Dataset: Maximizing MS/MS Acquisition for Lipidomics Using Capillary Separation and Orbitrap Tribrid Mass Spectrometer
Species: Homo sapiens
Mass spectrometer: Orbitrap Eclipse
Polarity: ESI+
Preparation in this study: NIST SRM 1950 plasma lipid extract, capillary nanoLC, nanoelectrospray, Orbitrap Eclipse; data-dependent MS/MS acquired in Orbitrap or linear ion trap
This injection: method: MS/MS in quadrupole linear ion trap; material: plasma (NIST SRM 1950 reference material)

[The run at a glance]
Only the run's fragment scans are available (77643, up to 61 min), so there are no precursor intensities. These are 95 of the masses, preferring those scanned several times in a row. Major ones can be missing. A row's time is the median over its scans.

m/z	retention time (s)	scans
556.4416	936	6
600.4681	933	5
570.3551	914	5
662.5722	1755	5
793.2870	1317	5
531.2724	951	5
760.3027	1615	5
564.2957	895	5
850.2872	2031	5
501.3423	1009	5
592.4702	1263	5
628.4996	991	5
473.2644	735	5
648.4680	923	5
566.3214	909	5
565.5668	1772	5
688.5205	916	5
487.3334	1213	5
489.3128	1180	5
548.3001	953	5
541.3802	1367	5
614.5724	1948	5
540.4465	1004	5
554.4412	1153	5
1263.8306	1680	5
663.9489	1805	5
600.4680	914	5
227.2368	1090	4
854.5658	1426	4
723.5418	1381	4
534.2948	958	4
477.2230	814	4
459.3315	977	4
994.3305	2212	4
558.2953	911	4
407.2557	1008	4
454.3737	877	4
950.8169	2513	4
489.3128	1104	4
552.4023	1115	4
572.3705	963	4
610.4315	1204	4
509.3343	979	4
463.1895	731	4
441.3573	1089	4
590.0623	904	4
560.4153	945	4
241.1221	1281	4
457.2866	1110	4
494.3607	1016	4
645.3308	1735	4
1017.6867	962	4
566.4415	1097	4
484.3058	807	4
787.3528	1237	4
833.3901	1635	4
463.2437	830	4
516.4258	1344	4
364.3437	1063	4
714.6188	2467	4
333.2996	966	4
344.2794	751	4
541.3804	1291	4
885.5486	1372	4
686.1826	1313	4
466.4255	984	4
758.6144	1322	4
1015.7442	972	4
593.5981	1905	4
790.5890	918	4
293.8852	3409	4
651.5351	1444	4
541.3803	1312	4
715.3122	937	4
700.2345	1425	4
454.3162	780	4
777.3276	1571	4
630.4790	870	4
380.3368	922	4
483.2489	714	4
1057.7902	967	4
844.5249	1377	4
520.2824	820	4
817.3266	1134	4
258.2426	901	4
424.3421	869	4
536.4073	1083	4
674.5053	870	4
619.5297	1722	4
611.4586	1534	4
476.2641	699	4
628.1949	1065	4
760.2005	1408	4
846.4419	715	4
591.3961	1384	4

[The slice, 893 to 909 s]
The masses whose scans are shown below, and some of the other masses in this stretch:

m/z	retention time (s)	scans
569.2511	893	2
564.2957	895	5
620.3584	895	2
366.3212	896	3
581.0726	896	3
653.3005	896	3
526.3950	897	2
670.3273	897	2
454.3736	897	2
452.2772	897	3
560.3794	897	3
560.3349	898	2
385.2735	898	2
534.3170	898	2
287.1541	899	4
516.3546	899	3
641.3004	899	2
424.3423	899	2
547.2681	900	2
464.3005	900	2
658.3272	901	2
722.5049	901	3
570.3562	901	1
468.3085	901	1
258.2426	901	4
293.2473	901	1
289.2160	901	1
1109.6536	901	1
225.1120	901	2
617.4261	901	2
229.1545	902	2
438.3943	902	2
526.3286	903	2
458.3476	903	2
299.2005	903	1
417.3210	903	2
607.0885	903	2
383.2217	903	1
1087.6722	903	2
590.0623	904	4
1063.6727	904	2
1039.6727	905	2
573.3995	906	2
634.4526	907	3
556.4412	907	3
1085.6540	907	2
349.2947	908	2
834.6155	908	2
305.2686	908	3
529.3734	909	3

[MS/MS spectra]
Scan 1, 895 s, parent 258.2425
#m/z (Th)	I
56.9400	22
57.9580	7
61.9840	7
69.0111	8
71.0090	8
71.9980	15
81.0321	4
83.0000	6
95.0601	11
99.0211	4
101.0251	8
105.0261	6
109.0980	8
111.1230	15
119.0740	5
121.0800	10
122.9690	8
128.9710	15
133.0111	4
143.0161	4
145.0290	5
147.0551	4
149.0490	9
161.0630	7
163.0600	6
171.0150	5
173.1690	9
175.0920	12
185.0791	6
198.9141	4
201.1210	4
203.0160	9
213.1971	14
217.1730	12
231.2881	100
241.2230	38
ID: Ion formula probably C15H32NO2+. Some main peaks are unassigned, so the spectrum may be mixed.

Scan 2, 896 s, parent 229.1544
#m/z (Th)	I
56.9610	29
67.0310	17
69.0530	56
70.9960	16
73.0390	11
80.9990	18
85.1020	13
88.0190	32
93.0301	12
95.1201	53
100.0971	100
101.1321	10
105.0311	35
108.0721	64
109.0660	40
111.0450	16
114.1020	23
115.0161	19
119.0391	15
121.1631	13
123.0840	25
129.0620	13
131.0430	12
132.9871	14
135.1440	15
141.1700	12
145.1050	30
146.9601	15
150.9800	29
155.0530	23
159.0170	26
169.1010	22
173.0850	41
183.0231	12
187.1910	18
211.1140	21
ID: Ion formula probably C11H21N2O3+. This scan alone may not settle the call.

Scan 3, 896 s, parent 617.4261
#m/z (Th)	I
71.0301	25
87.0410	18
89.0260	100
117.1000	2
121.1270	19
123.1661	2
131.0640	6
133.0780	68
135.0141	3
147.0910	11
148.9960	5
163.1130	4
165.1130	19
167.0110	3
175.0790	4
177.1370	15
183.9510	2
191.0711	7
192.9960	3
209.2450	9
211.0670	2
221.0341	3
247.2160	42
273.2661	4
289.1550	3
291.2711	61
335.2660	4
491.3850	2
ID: Ion formula probably C33H61O10+. This scan alone may not settle the call. Some main peaks are unassigned, so the spectrum may be mixed.

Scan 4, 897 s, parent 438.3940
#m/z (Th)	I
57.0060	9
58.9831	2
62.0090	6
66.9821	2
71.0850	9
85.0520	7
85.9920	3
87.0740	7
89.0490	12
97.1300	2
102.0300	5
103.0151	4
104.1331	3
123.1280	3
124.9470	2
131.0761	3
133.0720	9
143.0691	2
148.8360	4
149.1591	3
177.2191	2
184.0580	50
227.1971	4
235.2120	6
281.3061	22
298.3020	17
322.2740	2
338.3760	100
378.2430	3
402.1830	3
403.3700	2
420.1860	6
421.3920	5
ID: Ion formula probably C27H52NO3+. Estimated probability 0.79.
Fragment ions:
  71.0850 C5H11+
  338.3760 C23H48N+ (loss of C4H4O3)

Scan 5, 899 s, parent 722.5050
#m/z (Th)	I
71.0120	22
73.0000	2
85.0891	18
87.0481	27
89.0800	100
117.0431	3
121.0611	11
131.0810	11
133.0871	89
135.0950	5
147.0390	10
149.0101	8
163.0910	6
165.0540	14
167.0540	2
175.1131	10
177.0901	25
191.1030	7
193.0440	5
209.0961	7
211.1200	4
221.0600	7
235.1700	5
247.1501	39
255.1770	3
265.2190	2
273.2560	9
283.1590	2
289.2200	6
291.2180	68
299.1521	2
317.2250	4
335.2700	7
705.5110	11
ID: Composition C37H72NO12+; not identified further. This scan alone may not settle the call.

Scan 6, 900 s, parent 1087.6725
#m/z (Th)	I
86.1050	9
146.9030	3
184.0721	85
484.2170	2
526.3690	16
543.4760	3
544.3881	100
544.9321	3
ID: Composition C56H101N2O14P2+; not identified further. This scan alone may not settle the call. Some main peaks are unassigned, so the spectrum may be mixed.

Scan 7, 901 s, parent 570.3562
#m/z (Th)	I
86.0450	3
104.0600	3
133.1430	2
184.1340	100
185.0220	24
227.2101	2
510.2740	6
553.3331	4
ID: Composition C30H53NO7P+; not identified further. This scan alone may not settle the call.

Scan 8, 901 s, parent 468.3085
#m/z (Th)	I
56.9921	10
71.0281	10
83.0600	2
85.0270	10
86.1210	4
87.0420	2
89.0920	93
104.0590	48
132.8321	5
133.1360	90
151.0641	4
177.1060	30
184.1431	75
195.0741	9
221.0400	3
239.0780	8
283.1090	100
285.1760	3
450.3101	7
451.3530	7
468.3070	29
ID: Ion formula probably C22H47NO7P+. This scan alone may not settle the call. Some main peaks are unassigned, so the spectrum may be mixed.

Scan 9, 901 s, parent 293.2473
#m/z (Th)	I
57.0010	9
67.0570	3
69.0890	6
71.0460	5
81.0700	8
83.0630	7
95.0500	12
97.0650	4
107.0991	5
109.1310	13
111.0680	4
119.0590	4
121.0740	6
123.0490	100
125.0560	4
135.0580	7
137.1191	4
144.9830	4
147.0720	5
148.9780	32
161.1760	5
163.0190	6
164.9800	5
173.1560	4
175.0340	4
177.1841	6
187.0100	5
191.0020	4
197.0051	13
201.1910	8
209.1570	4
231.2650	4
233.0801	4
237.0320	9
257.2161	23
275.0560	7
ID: Composition C19H33O2+; not identified further. This scan alone may not settle the call. Some main peaks are unassigned, so the spectrum may be mixed.

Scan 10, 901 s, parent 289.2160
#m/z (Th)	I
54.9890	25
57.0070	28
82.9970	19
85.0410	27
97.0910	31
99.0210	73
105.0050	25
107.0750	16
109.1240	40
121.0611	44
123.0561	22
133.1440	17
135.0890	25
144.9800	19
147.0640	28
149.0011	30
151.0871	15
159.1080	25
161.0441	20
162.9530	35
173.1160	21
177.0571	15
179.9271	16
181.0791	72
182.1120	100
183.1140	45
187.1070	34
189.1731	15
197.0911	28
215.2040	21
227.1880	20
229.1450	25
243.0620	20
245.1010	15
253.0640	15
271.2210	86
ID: Unknown.

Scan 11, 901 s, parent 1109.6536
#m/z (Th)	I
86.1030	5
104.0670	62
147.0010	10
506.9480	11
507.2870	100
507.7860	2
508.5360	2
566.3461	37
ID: Composition C56H100N2NaO14P2+; not identified further. Another ion of the same compound would help confirm this. Estimated probability 0.93.

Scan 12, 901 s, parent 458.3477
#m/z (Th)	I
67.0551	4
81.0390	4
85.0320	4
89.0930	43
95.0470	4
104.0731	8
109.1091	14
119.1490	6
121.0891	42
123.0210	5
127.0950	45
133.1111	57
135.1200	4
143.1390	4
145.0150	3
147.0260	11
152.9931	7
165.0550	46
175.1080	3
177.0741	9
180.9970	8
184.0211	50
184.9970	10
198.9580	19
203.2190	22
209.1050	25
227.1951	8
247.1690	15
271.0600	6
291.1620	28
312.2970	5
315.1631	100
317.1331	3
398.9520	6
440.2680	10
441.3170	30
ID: Composition C25H48NO6+; not identified further. This scan alone may not settle the call. Some main peaks are unassigned, so the spectrum may be mixed.

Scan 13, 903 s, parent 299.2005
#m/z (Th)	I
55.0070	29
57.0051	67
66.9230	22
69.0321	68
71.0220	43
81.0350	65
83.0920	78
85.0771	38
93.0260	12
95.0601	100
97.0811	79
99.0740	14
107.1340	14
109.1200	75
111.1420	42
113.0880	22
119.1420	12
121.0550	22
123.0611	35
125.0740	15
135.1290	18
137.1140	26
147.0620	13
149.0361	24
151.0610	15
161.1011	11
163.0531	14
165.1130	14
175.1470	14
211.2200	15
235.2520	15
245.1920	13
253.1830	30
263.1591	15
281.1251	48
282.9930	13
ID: Unassigned.

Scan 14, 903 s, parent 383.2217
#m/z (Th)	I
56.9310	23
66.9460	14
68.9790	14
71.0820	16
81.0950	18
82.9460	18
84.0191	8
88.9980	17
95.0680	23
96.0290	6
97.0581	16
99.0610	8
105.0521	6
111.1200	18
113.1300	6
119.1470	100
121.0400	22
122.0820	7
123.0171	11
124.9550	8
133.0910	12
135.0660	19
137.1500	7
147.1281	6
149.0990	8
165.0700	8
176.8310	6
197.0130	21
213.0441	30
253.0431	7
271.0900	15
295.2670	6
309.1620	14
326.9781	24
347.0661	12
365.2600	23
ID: Not annotated.

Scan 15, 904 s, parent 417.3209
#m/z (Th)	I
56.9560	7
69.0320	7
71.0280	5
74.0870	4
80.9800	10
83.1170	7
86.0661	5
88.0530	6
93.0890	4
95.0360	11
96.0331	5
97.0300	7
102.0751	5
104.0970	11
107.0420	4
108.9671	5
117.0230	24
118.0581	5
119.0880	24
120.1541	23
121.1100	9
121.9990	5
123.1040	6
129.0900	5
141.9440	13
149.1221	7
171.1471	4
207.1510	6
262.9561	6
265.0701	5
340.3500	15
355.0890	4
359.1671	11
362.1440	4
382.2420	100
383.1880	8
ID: Ion formula probably C23H45O6+. Another ion of the same compound would help confirm this. Some main peaks are unassigned, so the spectrum may be mixed.

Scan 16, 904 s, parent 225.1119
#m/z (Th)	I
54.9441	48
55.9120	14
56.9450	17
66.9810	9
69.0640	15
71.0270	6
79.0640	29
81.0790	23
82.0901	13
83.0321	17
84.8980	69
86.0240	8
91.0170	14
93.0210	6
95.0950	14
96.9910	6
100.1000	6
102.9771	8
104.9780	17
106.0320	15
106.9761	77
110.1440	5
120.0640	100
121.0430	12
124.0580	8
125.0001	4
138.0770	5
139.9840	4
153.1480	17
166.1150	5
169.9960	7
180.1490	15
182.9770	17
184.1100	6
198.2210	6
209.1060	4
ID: Composition C12H17O4+; not identified further. This scan alone may not settle the call. Some main peaks are unassigned, so the spectrum may be mixed.

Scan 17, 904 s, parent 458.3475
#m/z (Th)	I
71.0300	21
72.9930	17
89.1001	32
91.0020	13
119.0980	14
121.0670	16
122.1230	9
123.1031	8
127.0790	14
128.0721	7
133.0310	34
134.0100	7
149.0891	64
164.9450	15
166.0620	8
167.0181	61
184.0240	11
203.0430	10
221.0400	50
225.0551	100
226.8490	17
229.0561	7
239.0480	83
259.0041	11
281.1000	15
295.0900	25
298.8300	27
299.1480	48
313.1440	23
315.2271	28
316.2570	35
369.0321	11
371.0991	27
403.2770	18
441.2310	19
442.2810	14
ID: Composition C25H48NO6+; not identified further. This scan alone may not settle the call. Some main peaks are unassigned, so the spectrum may be mixed.

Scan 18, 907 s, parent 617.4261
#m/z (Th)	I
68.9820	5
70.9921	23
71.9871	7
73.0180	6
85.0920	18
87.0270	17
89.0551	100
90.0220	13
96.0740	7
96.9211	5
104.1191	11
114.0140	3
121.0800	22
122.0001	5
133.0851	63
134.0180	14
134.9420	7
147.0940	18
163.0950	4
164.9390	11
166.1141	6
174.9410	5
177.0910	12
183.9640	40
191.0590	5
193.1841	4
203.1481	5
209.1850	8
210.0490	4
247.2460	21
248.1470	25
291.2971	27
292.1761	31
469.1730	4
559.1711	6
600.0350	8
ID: Ion formula probably C33H61O10+. Some main peaks are unassigned, so the spectrum may be mixed.

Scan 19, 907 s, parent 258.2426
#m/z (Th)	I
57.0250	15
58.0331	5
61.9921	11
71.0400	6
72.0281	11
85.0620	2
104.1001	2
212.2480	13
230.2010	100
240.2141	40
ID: Ion formula probably C15H32NO2+. Some main peaks are unassigned, so the spectrum may be mixed.

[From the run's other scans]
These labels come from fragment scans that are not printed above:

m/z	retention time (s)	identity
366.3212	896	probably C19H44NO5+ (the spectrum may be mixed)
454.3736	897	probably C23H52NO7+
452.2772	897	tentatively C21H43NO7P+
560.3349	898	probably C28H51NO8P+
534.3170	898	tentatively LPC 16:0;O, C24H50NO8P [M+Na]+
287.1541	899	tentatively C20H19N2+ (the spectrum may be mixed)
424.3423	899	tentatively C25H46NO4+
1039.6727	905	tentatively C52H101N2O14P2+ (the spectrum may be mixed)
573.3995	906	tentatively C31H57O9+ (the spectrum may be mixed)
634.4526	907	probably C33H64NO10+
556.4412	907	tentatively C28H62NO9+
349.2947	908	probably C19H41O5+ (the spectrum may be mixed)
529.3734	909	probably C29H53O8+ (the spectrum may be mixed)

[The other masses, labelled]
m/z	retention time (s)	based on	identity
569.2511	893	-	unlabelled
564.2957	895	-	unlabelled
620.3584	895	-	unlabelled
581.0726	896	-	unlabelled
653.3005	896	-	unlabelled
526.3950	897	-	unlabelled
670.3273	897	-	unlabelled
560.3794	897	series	likely a PEG-type polymer or detergent, one of a series 44.026 Da apart in neutral mass
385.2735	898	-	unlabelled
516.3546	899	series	likely a PEG-type polymer or detergent, one of a series 44.026 Da apart in neutral mass
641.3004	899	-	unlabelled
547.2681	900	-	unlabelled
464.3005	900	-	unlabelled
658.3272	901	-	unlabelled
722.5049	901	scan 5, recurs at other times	probably C37H72NO12+ (perhaps background, or a peak's tail)
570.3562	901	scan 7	probably C30H53NO7P+
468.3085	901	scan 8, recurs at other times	tentatively C22H47NO7P+ (the spectrum may be mixed) (perhaps background, or a peak's tail)
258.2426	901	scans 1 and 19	tentatively C15H32NO2+ (the spectrum may be mixed)
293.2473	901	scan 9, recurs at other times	probably C19H33O2+ (the spectrum may be mixed) (perhaps background, or a peak's tail)
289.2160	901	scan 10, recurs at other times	unlabelled (perhaps background, or a peak's tail)
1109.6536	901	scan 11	probably C56H100N2NaO14P2+
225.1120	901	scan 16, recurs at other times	probably C12H17O4+ (the spectrum may be mixed) (perhaps background, or a peak's tail)
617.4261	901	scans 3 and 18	tentatively C33H61O10+ (the spectrum may be mixed)
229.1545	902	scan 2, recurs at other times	tentatively C11H21N2O3+ (perhaps background, or a peak's tail)
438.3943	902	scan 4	tentatively C27H52NO3+
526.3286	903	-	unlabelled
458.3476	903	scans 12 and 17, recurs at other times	probably C25H48NO6+ (the spectrum may be mixed) (perhaps background, or a peak's tail)
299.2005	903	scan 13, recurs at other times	unlabelled (perhaps background, or a peak's tail)
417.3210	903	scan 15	tentatively C23H45O6+ (the spectrum may be mixed)
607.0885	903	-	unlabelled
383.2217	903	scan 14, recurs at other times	unlabelled (perhaps background, or a peak's tail)
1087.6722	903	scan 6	probably C56H101N2O14P2+ (the spectrum may be mixed)
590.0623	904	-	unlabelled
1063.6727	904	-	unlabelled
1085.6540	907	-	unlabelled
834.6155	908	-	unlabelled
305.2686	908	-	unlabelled